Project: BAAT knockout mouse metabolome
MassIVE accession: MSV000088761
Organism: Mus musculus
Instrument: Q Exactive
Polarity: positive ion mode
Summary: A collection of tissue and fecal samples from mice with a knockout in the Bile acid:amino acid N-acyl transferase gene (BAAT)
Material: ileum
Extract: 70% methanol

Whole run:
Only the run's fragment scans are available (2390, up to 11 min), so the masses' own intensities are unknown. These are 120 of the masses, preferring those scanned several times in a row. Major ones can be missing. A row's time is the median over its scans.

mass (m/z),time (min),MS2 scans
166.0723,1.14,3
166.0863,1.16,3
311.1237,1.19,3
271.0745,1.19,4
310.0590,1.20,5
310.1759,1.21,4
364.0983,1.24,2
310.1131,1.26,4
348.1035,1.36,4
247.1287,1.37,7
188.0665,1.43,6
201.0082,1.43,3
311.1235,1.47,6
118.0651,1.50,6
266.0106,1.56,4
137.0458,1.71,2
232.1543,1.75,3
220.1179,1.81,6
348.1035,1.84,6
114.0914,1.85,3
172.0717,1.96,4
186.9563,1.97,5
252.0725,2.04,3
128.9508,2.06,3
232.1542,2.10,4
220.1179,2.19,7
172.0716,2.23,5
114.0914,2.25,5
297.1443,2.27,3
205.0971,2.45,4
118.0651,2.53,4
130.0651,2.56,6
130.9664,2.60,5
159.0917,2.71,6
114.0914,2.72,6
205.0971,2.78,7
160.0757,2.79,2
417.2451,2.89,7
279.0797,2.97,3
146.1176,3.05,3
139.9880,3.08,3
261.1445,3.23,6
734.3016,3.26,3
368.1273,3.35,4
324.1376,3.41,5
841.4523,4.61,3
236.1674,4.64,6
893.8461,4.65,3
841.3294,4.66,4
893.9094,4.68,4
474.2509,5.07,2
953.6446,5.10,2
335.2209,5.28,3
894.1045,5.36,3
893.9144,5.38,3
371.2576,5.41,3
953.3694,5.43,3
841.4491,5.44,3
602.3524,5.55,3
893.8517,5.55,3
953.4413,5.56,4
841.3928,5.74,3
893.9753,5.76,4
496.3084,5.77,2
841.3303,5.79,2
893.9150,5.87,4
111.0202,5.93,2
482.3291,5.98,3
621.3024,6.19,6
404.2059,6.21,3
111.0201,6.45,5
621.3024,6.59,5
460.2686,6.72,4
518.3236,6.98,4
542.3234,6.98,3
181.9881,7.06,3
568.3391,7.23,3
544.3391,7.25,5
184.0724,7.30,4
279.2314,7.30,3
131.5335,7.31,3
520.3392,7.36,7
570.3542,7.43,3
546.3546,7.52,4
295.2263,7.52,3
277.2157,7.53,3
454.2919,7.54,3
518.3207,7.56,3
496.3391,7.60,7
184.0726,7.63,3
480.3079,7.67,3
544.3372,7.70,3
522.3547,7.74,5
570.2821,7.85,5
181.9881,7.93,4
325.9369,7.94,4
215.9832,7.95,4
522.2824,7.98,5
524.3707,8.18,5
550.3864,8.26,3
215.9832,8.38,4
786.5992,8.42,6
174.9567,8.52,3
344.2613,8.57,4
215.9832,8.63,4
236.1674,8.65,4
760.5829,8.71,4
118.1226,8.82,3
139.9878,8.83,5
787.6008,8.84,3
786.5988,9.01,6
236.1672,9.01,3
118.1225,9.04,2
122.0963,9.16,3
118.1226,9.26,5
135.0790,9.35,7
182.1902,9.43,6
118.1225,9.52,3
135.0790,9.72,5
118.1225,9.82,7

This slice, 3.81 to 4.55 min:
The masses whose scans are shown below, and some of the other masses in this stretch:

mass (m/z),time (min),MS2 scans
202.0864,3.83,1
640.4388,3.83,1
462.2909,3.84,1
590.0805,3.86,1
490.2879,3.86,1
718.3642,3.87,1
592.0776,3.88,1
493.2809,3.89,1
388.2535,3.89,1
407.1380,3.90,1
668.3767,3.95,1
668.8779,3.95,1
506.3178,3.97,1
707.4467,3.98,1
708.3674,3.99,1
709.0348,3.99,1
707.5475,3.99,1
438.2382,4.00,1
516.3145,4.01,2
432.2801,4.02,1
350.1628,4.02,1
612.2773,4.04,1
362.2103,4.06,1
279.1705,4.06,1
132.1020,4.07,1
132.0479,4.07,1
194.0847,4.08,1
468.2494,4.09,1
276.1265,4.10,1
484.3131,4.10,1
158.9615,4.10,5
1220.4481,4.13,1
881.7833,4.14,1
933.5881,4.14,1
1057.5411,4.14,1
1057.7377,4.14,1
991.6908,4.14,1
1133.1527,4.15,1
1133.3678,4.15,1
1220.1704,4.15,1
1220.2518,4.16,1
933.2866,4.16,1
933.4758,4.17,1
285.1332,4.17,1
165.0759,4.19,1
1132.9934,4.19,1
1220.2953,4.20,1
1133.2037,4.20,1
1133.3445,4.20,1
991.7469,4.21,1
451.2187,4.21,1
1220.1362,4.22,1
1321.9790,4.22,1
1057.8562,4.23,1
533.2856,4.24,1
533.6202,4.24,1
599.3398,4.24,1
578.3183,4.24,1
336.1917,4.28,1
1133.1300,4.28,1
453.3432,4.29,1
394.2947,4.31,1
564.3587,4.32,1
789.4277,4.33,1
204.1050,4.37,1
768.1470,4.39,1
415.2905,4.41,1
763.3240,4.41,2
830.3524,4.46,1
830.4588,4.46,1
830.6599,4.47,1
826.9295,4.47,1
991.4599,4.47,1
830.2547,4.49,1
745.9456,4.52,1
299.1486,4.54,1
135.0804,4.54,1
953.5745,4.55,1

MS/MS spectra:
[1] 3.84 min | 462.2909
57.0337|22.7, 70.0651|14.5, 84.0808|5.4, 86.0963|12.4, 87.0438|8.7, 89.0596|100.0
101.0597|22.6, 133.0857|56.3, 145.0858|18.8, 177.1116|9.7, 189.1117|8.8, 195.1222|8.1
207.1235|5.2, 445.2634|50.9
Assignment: Likely formula C19H40O11 ([M+NH4]+, ion C19H44NO11+). Confidence 0.95. Likely class: Glycerolipids.
Candidates for C19H40O11 [M+NH4]+, with the chance of each: 0.06 OCCOCCOCCOCCOCC(O)COCCOCCOCCOCCO (in silico) | 0.05 OCCOCCOCCOCCOCCOCC(O)COCCOCCOCCO (in silico) | 0.89 other
Peak formulas, by exact mass: m/z 57.0337 C3H5O+ | m/z 87.0438 C4H7O2+ | m/z 89.0596 C4H9O2+ | m/z 101.0597 C5H9O2+ | m/z 133.0857 C6H13O3+ | m/z 145.0858 C7H13O3+ | m/z 177.1116 C8H17O4+ | m/z 189.1117 C9H17O4+ | m/z 195.1222 C8H19O5+ | m/z 207.1235 C9H19O5+ | m/z 445.2634 C19H41O11+ (loss of NH3)

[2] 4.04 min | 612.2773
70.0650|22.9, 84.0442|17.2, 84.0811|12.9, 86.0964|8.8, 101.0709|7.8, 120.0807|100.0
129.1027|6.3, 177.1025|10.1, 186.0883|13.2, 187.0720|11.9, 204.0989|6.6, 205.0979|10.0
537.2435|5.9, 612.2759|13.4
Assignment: Low-mass fragments fit 129.1027 C6H13N2O+, 120.0807 C8H10N+, 101.0709 C4H9N2O+, 86.0964 C5H12N+, 84.0811 C5H10N+, 84.0442 C4H6NO+, 70.0650 C4H8N+. No formula scored well. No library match.

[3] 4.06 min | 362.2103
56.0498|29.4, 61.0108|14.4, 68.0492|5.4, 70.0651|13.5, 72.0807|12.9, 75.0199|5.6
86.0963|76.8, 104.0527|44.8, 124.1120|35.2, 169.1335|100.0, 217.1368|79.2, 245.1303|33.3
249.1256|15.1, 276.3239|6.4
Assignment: Likely formula C16H31N3O4S ([M+H]+, ion C16H32N3O4S+). Confidence 0.99. Likely class: Carboxylic acids and derivatives.
Candidates for C16H31N3O4S [M+H]+, with the chance of each: 0.11 Leu-Met-Val, CSCCC(NC(=O)C(N)CC(C)C)C(=O)NC(C(=O)O)C(C)C | 0.89 other
Peak formulas, by exact mass: m/z 56.0498 C3H6N+ | m/z 61.0108 C2H5S+ | m/z 68.0492 C4H6N+ | m/z 70.0651 C4H8N+ | m/z 72.0807 C4H10N+ | m/z 86.0963 C5H12N+ | m/z 104.0527 C4H10NS+ | m/z 124.1120 C8H14N+ | m/z 169.1335 C9H17N2O+ (loss of C7H15NO3S) | m/z 217.1368 C10H21N2OS+ (loss of C6H11NO3) | m/z 249.1256 C10H21N2O3S+ (loss of C6H11NO)

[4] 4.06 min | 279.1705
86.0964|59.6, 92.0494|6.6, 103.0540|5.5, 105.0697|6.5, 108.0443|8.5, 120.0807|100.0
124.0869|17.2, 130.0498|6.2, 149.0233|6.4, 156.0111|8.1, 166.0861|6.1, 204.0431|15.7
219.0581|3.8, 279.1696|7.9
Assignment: Tentatively H-Leu-Phe-OH, CC(C)CC(N)C(=O)NC(Cc1ccccc1)C(=O)O or a related isomer (C15H22N2O3, [M+H]+). Confidence 0.62. Likely class: Carboxylic acids and derivatives.
Candidates for C15H22N2O3 [M+H]+, with the chance of each: 0.10 H-Leu-Phe-OH, CC(C)CC(N)C(=O)NC(Cc1ccccc1)C(=O)O | 0.06 H-Phe-Leu-OH, CC(C)CC(NC(=O)C(N)Cc1ccccc1)C(=O)O | 0.05 H-Ile-Phe, CCC(C)C(N)C(=O)NC(Cc1ccccc1)C(=O)O | 0.79 other
Peak formulas, by exact mass: m/z 86.0964 C5H12N+ (loss of C10H11NO3) | m/z 92.0494 C6H6N+ (loss of C9H17NO3) | m/z 103.0540 C8H7+ (loss of C7H16N2O3) | m/z 105.0697 C8H9+ (loss of C7H14N2O3) | m/z 108.0443 C6H6NO+ (loss of C9H17NO2) | m/z 120.0807 C8H10N+ (loss of C7H13NO3) | m/z 130.0498 C5H8NO3+ (loss of C10H15N) | m/z 149.0233 C8H5O3+ (loss of C7H18N2) | m/z 166.0861 C9H12NO2+ (loss of C6H11NO) | m/z 279.1696 C15H23N2O3+ (precursor)

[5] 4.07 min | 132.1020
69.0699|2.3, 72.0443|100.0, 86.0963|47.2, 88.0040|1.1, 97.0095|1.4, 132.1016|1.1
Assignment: Tentatively Leucine, CC(C)CC(N)C(=O)O or a related isomer (C6H13NO2, [M+H]+). Confidence 0.68. Likely class: Carboxylic acids and derivatives.
Peak formulas, by exact mass: m/z 72.0443 C3H6NO+ (loss of C3H8O) | m/z 86.0963 C5H12N+ (loss of CH2O2) | m/z 132.1016 C6H14NO2+ (precursor)

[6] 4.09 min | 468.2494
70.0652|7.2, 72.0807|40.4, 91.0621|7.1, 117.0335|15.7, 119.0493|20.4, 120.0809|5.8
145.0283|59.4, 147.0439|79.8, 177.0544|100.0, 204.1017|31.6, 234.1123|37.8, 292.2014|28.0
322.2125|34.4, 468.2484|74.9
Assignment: Likely formula C26H33N3O5 ([M+H]+, ion C26H34N3O5+). Confidence 0.98. Likely class: Cinnamic acids and derivatives.
Candidates for C26H33N3O5 [M+H]+, with the chance of each: 0.18 COc1cc(C=CC(=O)N(CCCCN)CCCNC(=O)C=Cc2ccc(O)cc2)ccc1O | 0.10 COc1cc(C=CC(=O)NCCCN(CCCCN)C(=O)C=Cc2ccc(O)cc2)ccc1O | 0.04 COc1cc(C=CC(=O)NCCCCNCCCNC(=O)C=Cc2ccc(O)cc2)ccc1O | 0.04 COc1cc(C=CC(=O)NCCCNCCCCNC(=O)C=Cc2ccc(O)cc2)ccc1O | 0.64 other
Peak formulas, by exact mass: m/z 70.0652 C4H8N+ | m/z 72.0807 C4H10N+ | m/z 117.0335 C8H5O+ | m/z 119.0493 C8H7O+ | m/z 120.0809 C8H10N+ | m/z 145.0283 C9H5O2+ | m/z 147.0439 C9H7O2+ | m/z 177.0544 C10H9O3+ | m/z 204.1017 C12H14NO2+ | m/z 234.1123 C13H16NO3+ | m/z 292.2014 C16H26N3O2+ (loss of C10H8O3) | m/z 322.2125 C17H28N3O3+ (loss of C9H6O2) | m/z 468.2484 C26H34N3O5+ (precursor)

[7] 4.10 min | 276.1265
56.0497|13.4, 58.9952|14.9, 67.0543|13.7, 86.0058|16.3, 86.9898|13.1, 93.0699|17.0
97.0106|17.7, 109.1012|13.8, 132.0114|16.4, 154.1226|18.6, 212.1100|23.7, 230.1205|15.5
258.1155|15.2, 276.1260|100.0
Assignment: Tentatively 2-(7-carboxyheptyl)-1,3-thiazolidine-4-carboxylic acid, O=C(O)CCCCCCCC1NC(C(=O)O)CS1 (C12H21NO4S, [M+H]+). Confidence 0.68.
Candidates for C12H21NO4S [M+H]+, with the chance of each: 0.68 2-(7-carboxyheptyl)-1,3-thiazolidine-4-carboxylic acid, O=C(O)CCCCCCCC1NC(C(=O)O)CS1 | 0.32 other
Peak formulas, by exact mass: m/z 56.0497 C3H6N+ | m/z 58.9952 C2H3S+ | m/z 67.0543 C5H7+ | m/z 86.0058 C3H4NS+ (loss of C9H18O4) | m/z 86.9898 C3H3OS+ (loss of C9H19NO3) | m/z 93.0699 C7H9+ (loss of C5H13NO4S) | m/z 97.0106 C5H5S+ (loss of C7H17NO4) | m/z 109.1012 C8H13+ (loss of C4H9NO4S) | m/z 132.0114 C4H6NO2S+ (loss of C8H16O2) | m/z 154.1226 C9H16NO+ (loss of C3H6O3S) | m/z 212.1100 C11H18NOS+ (loss of CH2O2 + H2O) | m/z 230.1205 C11H20NO2S+ (loss of CH2O2) | m/z 258.1155 C12H20NO3S+ (loss of H2O) | m/z 276.1260 C12H22NO4S+ (precursor)

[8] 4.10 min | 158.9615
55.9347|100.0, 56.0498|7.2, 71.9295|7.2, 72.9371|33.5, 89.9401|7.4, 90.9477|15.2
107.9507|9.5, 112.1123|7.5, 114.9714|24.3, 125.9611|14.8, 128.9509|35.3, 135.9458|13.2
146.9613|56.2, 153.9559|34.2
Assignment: Likely salt cluster ion. Confidence 0.80.

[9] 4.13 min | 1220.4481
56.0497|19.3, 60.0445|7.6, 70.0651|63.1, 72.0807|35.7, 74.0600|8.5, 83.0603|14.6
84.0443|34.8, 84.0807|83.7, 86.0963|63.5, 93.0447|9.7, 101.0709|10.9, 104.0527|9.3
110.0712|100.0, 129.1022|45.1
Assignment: Low-mass fragments fit 129.1022 C6H13N2O+, 110.0712 C5H8N3+, 101.0709 C4H9N2O+, 93.0447 C5H5N2+, 86.0963 C5H12N+, 84.0807 C5H10N+, 84.0443 C4H6NO+, 83.0603 C4H7N2+, 74.0600 C3H8NO+, 72.0807 C4H10N+, 70.0651 C4H8N+, 60.0445 C2H6NO+, 56.0497 C3H6N+. No formula scored well. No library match.

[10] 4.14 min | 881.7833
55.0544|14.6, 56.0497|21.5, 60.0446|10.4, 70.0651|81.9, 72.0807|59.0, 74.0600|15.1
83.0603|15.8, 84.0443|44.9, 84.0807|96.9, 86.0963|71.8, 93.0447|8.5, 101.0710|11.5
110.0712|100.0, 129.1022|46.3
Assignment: Low-mass fragments fit 129.1022 C6H13N2O+, 110.0712 C5H8N3+, 101.0710 C4H9N2O+, 93.0447 C5H5N2+, 86.0963 C5H12N+, 84.0807 C5H10N+, 84.0443 C4H6NO+, 83.0603 C4H7N2+, 74.0600 C3H8NO+, 72.0807 C4H10N+, 70.0651 C4H8N+, 60.0446 C2H6NO+, 56.0497 C3H6N+, 55.0544 C4H7+. No formula scored well. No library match.

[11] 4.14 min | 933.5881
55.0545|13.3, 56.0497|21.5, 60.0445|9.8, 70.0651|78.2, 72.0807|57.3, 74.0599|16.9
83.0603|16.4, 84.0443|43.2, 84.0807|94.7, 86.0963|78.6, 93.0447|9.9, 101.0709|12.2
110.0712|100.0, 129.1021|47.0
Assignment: Low-mass fragments fit 129.1021 C6H13N2O+, 110.0712 C5H8N3+, 101.0709 C4H9N2O+, 93.0447 C5H5N2+, 86.0963 C5H12N+, 84.0807 C5H10N+, 84.0443 C4H6NO+, 83.0603 C4H7N2+, 74.0599 C3H8NO+, 72.0807 C4H10N+, 70.0651 C4H8N+, 60.0445 C2H6NO+, 56.0497 C3H6N+, 55.0545 C4H7+. No formula scored well. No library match.

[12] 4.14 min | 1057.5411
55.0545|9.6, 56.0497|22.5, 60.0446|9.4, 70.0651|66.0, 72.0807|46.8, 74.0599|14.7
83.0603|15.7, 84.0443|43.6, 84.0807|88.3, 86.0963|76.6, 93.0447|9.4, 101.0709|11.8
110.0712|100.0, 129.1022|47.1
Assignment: Likely formula C22H39N5O9 ([2M+Na]+, ion C44H78N10NaO18+). This ion alone may not settle the call. Confidence 0.72.
Peak formulas, by exact mass: m/z 55.0545 C4H7+ | m/z 56.0497 C3H6N+ | m/z 60.0446 C2H6NO+ | m/z 70.0651 C4H8N+ | m/z 72.0807 C4H10N+ | m/z 74.0599 C3H8NO+ | m/z 83.0603 C4H7N2+ | m/z 84.0443 C4H6NO+ | m/z 84.0807 C5H10N+ | m/z 86.0963 C5H12N+ | m/z 93.0447 C5H5N2+ | m/z 101.0709 C4H9N2O+ | m/z 110.0712 C5H8N3+ | m/z 129.1022 C6H13N2O+

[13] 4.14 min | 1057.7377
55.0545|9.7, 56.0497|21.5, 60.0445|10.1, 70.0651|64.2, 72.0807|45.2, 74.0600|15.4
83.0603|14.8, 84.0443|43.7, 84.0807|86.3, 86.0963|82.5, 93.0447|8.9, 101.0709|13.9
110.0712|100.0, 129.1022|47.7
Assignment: Low-mass fragments fit 129.1022 C6H13N2O+, 110.0712 C5H8N3+, 101.0709 C4H9N2O+, 93.0447 C5H5N2+, 86.0963 C5H12N+, 84.0807 C5H10N+, 84.0443 C4H6NO+, 83.0603 C4H7N2+, 74.0600 C3H8NO+, 72.0807 C4H10N+, 70.0651 C4H8N+, 60.0445 C2H6NO+, 56.0497 C3H6N+, 55.0545 C4H7+. No formula scored well. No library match.

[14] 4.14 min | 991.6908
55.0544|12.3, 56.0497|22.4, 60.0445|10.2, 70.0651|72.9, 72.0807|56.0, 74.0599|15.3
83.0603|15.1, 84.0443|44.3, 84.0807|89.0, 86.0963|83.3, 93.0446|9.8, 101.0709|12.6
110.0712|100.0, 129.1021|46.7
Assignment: Low-mass fragments fit 129.1021 C6H13N2O+, 110.0712 C5H8N3+, 101.0709 C4H9N2O+, 93.0446 C5H5N2+, 86.0963 C5H12N+, 84.0807 C5H10N+, 84.0443 C4H6NO+, 83.0603 C4H7N2+, 74.0599 C3H8NO+, 72.0807 C4H10N+, 70.0651 C4H8N+, 60.0445 C2H6NO+, 56.0497 C3H6N+, 55.0544 C4H7+. No formula scored well. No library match.

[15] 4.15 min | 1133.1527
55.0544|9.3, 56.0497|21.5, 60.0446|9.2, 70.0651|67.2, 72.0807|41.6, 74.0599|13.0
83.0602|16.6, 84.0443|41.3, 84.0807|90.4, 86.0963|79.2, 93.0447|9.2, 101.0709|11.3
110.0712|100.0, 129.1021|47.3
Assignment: Low-mass fragments fit 129.1021 C6H13N2O+, 110.0712 C5H8N3+, 101.0709 C4H9N2O+, 93.0447 C5H5N2+, 86.0963 C5H12N+, 84.0807 C5H10N+, 84.0443 C4H6NO+, 83.0602 C4H7N2+, 74.0599 C3H8NO+, 72.0807 C4H10N+, 70.0651 C4H8N+, 60.0446 C2H6NO+, 56.0497 C3H6N+, 55.0544 C4H7+. No formula scored well. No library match.

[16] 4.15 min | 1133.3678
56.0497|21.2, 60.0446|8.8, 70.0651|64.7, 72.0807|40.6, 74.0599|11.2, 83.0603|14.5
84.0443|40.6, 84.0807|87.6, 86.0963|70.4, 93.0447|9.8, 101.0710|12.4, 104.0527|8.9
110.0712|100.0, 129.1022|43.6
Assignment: Low-mass fragments fit 129.1022 C6H13N2O+, 110.0712 C5H8N3+, 101.0710 C4H9N2O+, 93.0447 C5H5N2+, 86.0963 C5H12N+, 84.0807 C5H10N+, 84.0443 C4H6NO+, 83.0603 C4H7N2+, 74.0599 C3H8NO+, 72.0807 C4H10N+, 70.0651 C4H8N+, 60.0446 C2H6NO+, 56.0497 C3H6N+. No formula scored well. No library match.

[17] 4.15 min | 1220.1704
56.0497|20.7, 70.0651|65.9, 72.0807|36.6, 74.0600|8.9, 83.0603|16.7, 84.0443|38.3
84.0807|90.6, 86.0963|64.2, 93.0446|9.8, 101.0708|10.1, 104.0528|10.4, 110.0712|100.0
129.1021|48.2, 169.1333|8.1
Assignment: Low-mass fragments fit 169.1333 C9H17N2O+, 129.1021 C6H13N2O+, 110.0712 C5H8N3+, 101.0708 C4H9N2O+, 93.0446 C5H5N2+, 86.0963 C5H12N+, 84.0807 C5H10N+, 84.0443 C4H6NO+, 83.0603 C4H7N2+, 74.0600 C3H8NO+, 72.0807 C4H10N+, 70.0651 C4H8N+, 56.0497 C3H6N+. No formula scored well. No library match.

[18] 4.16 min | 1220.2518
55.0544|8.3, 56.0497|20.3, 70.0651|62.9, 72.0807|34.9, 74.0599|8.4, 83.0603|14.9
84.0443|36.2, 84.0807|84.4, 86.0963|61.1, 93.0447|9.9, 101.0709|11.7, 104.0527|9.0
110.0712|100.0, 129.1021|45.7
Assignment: Low-mass fragments fit 129.1021 C6H13N2O+, 110.0712 C5H8N3+, 101.0709 C4H9N2O+, 93.0447 C5H5N2+, 86.0963 C5H12N+, 84.0807 C5H10N+, 84.0443 C4H6NO+, 83.0603 C4H7N2+, 74.0599 C3H8NO+, 72.0807 C4H10N+, 70.0651 C4H8N+, 56.0497 C3H6N+, 55.0544 C4H7+. No formula scored well. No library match.

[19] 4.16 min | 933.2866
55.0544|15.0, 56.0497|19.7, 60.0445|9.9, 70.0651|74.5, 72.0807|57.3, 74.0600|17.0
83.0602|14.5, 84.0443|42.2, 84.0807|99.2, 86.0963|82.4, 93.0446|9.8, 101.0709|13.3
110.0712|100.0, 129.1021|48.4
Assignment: Low-mass fragments fit 129.1021 C6H13N2O+, 110.0712 C5H8N3+, 101.0709 C4H9N2O+, 93.0446 C5H5N2+, 86.0963 C5H12N+, 84.0807 C5H10N+, 84.0443 C4H6NO+, 83.0602 C4H7N2+, 74.0600 C3H8NO+, 72.0807 C4H10N+, 70.0651 C4H8N+, 60.0445 C2H6NO+, 56.0497 C3H6N+, 55.0544 C4H7+. No formula scored well. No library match.

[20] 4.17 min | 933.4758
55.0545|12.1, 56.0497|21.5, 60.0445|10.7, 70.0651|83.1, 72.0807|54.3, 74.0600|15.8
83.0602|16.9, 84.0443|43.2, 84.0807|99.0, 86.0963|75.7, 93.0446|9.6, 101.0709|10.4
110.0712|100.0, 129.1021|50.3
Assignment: Low-mass fragments fit 129.1021 C6H13N2O+, 110.0712 C5H8N3+, 101.0709 C4H9N2O+, 93.0446 C5H5N2+, 86.0963 C5H12N+, 84.0807 C5H10N+, 84.0443 C4H6NO+, 83.0602 C4H7N2+, 74.0600 C3H8NO+, 72.0807 C4H10N+, 70.0651 C4H8N+, 60.0445 C2H6NO+, 56.0497 C3H6N+, 55.0545 C4H7+. No formula scored well. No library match.

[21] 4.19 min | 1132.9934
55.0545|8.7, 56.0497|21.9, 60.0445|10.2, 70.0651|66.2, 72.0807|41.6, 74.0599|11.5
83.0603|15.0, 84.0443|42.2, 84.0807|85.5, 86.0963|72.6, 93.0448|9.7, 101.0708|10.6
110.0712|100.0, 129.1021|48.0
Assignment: Low-mass fragments fit 129.1021 C6H13N2O+, 110.0712 C5H8N3+, 101.0708 C4H9N2O+, 93.0448 C5H5N2+, 86.0963 C5H12N+, 84.0807 C5H10N+, 84.0443 C4H6NO+, 83.0603 C4H7N2+, 74.0599 C3H8NO+, 72.0807 C4H10N+, 70.0651 C4H8N+, 60.0445 C2H6NO+, 56.0497 C3H6N+, 55.0545 C4H7+. No formula scored well. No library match.

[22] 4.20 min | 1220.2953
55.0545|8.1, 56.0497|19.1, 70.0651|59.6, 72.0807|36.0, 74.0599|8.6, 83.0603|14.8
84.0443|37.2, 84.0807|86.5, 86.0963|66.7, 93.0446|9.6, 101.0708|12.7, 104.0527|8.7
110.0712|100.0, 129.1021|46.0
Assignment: Low-mass fragments fit 129.1021 C6H13N2O+, 110.0712 C5H8N3+, 101.0708 C4H9N2O+, 93.0446 C5H5N2+, 86.0963 C5H12N+, 84.0807 C5H10N+, 84.0443 C4H6NO+, 83.0603 C4H7N2+, 74.0599 C3H8NO+, 72.0807 C4H10N+, 70.0651 C4H8N+, 56.0497 C3H6N+, 55.0545 C4H7+. No formula scored well. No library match.

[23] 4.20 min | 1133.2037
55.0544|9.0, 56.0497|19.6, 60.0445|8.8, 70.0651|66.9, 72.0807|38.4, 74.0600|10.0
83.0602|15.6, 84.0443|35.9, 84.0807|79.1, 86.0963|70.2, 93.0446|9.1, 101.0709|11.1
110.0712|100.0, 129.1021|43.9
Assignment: Low-mass fragments fit 129.1021 C6H13N2O+, 110.0712 C5H8N3+, 101.0709 C4H9N2O+, 93.0446 C5H5N2+, 86.0963 C5H12N+, 84.0807 C5H10N+, 84.0443 C4H6NO+, 83.0602 C4H7N2+, 74.0600 C3H8NO+, 72.0807 C4H10N+, 70.0651 C4H8N+, 60.0445 C2H6NO+, 56.0497 C3H6N+, 55.0544 C4H7+. No formula scored well. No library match.

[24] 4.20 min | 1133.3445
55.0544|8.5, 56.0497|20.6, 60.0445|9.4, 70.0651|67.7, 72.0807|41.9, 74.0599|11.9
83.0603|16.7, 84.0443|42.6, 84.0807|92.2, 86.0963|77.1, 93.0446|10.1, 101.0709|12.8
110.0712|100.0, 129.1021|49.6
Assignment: Low-mass fragments fit 129.1021 C6H13N2O+, 110.0712 C5H8N3+, 101.0709 C4H9N2O+, 93.0446 C5H5N2+, 86.0963 C5H12N+, 84.0807 C5H10N+, 84.0443 C4H6NO+, 83.0603 C4H7N2+, 74.0599 C3H8NO+, 72.0807 C4H10N+, 70.0651 C4H8N+, 60.0445 C2H6NO+, 56.0497 C3H6N+, 55.0544 C4H7+. No formula scored well. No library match.

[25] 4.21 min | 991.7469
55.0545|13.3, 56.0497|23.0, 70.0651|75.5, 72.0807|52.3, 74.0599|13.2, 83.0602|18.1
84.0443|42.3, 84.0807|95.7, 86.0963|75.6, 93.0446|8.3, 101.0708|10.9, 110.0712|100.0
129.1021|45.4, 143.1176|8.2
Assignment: Low-mass fragments fit 143.1176 C7H15N2O+, 129.1021 C6H13N2O+, 110.0712 C5H8N3+, 101.0708 C4H9N2O+, 93.0446 C5H5N2+, 86.0963 C5H12N+, 84.0807 C5H10N+, 84.0443 C4H6NO+, 83.0602 C4H7N2+, 74.0599 C3H8NO+, 72.0807 C4H10N+, 70.0651 C4H8N+, 56.0497 C3H6N+, 55.0545 C4H7+. No formula scored well. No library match.

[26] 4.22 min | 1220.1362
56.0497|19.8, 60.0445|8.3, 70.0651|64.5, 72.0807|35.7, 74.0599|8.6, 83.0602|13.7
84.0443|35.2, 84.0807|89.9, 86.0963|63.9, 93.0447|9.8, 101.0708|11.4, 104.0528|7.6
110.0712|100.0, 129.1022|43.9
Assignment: Low-mass fragments fit 129.1022 C6H13N2O+, 110.0712 C5H8N3+, 101.0708 C4H9N2O+, 93.0447 C5H5N2+, 86.0963 C5H12N+, 84.0807 C5H10N+, 84.0443 C4H6NO+, 83.0602 C4H7N2+, 74.0599 C3H8NO+, 72.0807 C4H10N+, 70.0651 C4H8N+, 60.0445 C2H6NO+, 56.0497 C3H6N+. No formula scored well. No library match.

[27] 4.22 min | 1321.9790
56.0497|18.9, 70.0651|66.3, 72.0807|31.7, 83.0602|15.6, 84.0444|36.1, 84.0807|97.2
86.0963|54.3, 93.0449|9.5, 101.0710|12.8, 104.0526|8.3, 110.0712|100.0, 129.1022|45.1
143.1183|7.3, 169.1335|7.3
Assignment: Low-mass fragments fit 169.1335 C9H17N2O+, 143.1183 C7H15N2O+, 129.1022 C6H13N2O+, 110.0712 C5H8N3+, 101.0710 C4H9N2O+, 93.0449 C5H5N2+, 86.0963 C5H12N+, 84.0807 C5H10N+, 84.0444 C4H6NO+, 83.0602 C4H7N2+, 72.0807 C4H10N+, 70.0651 C4H8N+, 56.0497 C3H6N+. No formula scored well. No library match.

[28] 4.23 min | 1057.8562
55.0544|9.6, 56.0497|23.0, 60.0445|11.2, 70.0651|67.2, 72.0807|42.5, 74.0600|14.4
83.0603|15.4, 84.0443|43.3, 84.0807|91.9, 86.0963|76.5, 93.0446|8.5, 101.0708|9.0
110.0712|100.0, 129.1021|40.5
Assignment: Low-mass fragments fit 129.1021 C6H13N2O+, 110.0712 C5H8N3+, 101.0708 C4H9N2O+, 93.0446 C5H5N2+, 86.0963 C5H12N+, 84.0807 C5H10N+, 84.0443 C4H6NO+, 83.0603 C4H7N2+, 74.0600 C3H8NO+, 72.0807 C4H10N+, 70.0651 C4H8N+, 60.0445 C2H6NO+, 56.0497 C3H6N+, 55.0544 C4H7+. No formula scored well. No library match.

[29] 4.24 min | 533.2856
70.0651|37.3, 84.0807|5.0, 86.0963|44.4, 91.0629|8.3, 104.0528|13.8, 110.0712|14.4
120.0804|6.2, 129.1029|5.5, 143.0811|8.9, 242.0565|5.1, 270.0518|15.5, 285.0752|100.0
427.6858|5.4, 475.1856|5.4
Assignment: Low-mass fragments fit 143.0811 C6H11N2O2+, 120.0804 C8H10N+, 110.0712 C5H8N3+, 86.0963 C5H12N+, 84.0807 C5H10N+, 70.0651 C4H8N+. Candidate ion formulas, none certain: C28H41N2O8+, score 0.19. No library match.

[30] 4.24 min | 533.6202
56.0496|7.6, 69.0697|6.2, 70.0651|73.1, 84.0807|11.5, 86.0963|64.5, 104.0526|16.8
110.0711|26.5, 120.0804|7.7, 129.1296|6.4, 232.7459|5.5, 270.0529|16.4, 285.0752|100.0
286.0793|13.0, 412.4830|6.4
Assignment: Low-mass fragments fit 120.0804 C8H10N+, 110.0711 C5H8N3+, 86.0963 C5H12N+, 84.0807 C5H10N+, 70.0651 C4H8N+, 69.0697 C5H9+, 56.0496 C3H6N+. No formula scored well. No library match.

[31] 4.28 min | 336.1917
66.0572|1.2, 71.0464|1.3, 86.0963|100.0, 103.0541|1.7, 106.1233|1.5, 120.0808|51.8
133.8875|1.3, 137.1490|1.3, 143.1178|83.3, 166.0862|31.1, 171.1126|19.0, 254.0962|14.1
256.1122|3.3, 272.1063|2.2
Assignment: Likely formula C17H25N3O4 ([M+H]+, ion C17H26N3O4+). Confidence 0.99.
Candidates for C17H25N3O4 [M+H]+, with the chance of each: 0.22 Gly-Ile-Phe, CCC(C)C(NC(=O)CN)C(=O)NC(Cc1ccccc1)C(=O)O | 0.19 Gly-Leu-Phe, CC(C)CC(NC(=O)CN)C(=O)NC(Cc1ccccc1)C(=O)O | 0.59 other
Peak formulas, by exact mass: m/z 86.0963 C5H12N+ | m/z 120.0808 C8H10N+ | m/z 143.1178 C7H15N2O+ (loss of C10H11NO3) | m/z 166.0862 C9H12NO2+ (loss of C8H14N2O2) | m/z 171.1126 C8H15N2O2+ (loss of C9H11NO2)

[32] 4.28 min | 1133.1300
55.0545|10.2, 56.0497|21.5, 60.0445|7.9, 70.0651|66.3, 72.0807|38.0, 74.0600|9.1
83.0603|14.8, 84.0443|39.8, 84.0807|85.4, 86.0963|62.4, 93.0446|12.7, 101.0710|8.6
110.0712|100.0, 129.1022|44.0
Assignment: Low-mass fragments fit 129.1022 C6H13N2O+, 110.0712 C5H8N3+, 101.0710 C4H9N2O+, 93.0446 C5H5N2+, 86.0963 C5H12N+, 84.0807 C5H10N+, 84.0443 C4H6NO+, 83.0603 C4H7N2+, 74.0600 C3H8NO+, 72.0807 C4H10N+, 70.0651 C4H8N+, 60.0445 C2H6NO+, 56.0497 C3H6N+, 55.0545 C4H7+. No formula scored well. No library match.

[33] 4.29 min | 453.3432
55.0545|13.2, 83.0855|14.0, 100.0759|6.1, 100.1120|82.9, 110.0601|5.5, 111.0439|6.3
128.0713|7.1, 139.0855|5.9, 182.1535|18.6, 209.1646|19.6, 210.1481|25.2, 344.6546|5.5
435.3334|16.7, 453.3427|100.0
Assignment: Tentatively O=C1CCCCC(=O)NCCCCCCNC(=O)CCCCC(=O)NCCCCCCN1 (C24H44N4O4, [M+H]+). Confidence 0.63. Likely class: Lactams.
Candidates for C24H44N4O4 [M+H]+, with the chance of each: 0.63 O=C1CCCCC(=O)NCCCCCCNC(=O)CCCCC(=O)NCCCCCCN1 | 0.03 O=C1CCCCCNC(=O)CCCCCNC(=O)CCCCCNC(=O)CCCCCN1 | 0.34 other
Peak formulas, by exact mass: m/z 55.0545 C4H7+ | m/z 83.0855 C6H11+ | m/z 100.0759 C5H10NO+ | m/z 100.1120 C6H14N+ | m/z 110.0601 C6H8NO+ | m/z 111.0439 C6H7O2+ | m/z 128.0713 C6H10NO2+ | m/z 139.0855 C7H11N2O+ | m/z 182.1535 C11H20NO+ | m/z 209.1646 C12H21N2O+ | m/z 210.1481 C12H20NO2+ | m/z 435.3334 C24H43N4O3+ (loss of H2O) | m/z 453.3427 C24H45N4O4+ (precursor)

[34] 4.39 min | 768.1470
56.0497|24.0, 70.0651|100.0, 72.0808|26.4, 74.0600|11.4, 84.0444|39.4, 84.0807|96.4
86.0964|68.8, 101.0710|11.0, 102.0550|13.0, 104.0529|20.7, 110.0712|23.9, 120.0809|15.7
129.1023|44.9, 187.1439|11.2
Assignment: Low-mass fragments fit 129.1023 C6H13N2O+, 120.0809 C8H10N+, 110.0712 C5H8N3+, 102.0550 C4H8NO2+, 101.0710 C4H9N2O+, 86.0964 C5H12N+, 84.0807 C5H10N+, 84.0444 C4H6NO+, 74.0600 C3H8NO+, 72.0808 C4H10N+, 70.0651 C4H8N+, 56.0497 C3H6N+. No formula scored well. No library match.

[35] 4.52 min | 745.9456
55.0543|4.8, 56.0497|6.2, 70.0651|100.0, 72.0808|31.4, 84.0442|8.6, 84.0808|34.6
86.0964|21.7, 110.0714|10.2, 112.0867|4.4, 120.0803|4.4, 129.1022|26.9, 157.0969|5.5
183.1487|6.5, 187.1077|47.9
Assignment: Low-mass fragments fit 157.0969 C7H13N2O2+, 129.1022 C6H13N2O+, 110.0714 C5H8N3+, 86.0964 C5H12N+, 84.0808 C5H10N+, 84.0442 C4H6NO+, 72.0808 C4H10N+, 70.0651 C4H8N+, 56.0497 C3H6N+. No formula scored well. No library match.

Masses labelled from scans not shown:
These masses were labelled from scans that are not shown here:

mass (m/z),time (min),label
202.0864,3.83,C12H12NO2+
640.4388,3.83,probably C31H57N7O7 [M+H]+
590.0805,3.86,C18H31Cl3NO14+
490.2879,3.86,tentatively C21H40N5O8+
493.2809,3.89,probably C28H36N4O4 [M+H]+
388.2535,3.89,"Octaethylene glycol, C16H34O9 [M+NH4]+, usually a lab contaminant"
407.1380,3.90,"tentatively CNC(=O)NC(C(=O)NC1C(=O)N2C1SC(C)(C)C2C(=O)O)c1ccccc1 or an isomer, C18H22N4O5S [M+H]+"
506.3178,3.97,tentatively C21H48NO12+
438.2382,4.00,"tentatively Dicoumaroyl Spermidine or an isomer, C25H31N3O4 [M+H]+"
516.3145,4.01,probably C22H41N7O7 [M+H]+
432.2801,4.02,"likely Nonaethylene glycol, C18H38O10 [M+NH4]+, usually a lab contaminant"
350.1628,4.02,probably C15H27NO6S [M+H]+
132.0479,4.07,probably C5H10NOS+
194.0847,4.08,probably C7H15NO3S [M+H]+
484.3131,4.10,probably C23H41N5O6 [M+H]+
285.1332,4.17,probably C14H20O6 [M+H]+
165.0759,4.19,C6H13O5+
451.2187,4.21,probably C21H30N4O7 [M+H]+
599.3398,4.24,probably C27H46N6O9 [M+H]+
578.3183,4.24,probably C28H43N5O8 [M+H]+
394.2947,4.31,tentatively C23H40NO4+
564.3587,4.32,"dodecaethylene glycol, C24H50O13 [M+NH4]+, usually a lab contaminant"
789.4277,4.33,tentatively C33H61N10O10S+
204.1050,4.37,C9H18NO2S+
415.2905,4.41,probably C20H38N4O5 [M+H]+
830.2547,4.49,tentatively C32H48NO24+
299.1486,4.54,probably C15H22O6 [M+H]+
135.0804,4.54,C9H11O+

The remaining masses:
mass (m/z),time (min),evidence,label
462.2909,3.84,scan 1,probably C19H40O11 [M+NH4]+
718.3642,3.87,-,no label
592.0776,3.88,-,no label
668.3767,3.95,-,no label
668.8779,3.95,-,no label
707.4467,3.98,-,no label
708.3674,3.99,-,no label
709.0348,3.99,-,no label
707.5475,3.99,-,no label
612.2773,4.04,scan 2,no label
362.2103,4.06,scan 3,probably C16H31N3O4S [M+H]+
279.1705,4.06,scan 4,"tentatively H-Leu-Phe-OH or an isomer, C15H22N2O3 [M+H]+"
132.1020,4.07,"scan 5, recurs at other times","tentatively Leucine or an isomer, C6H13NO2 [M+H]+ (perhaps background, or a peak's tail)"
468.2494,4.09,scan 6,probably C26H33N3O5 [M+H]+
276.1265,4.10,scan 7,"tentatively 2-(7-carboxyheptyl)-1,3-thiazolidine-4-carboxylic acid, C12H21NO4S [M+H]+"
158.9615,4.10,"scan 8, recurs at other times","probably a salt cluster ion (perhaps background, or a peak's tail)"
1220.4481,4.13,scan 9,no label
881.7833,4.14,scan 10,no label
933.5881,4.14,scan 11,no label
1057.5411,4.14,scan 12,probably C22H39N5O9 [2M+Na]+
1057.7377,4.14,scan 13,no label
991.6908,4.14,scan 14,no label
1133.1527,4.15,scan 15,no label
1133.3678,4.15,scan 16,no label
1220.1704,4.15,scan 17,no label
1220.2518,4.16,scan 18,no label
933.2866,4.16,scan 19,no label
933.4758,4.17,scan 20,no label
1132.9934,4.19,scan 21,no label
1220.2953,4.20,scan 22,no label
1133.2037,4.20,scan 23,no label
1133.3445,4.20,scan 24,no label
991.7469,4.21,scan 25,no label
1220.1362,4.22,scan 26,no label
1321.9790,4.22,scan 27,no label
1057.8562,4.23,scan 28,no label
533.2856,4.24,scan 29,no label
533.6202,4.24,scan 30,no label
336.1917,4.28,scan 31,probably C17H25N3O4 [M+H]+
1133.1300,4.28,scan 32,no label
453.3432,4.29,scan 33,"tentatively O=C1CCCCC(=O)NCCCCCCNC(=O)CCCCC(=O)NCCCCCCN1, C24H44N4O4 [M+H]+, usually a lab contaminant"
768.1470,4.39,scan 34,no label
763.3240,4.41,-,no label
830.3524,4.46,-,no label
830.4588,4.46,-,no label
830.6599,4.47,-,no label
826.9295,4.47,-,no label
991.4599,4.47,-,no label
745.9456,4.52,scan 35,no label
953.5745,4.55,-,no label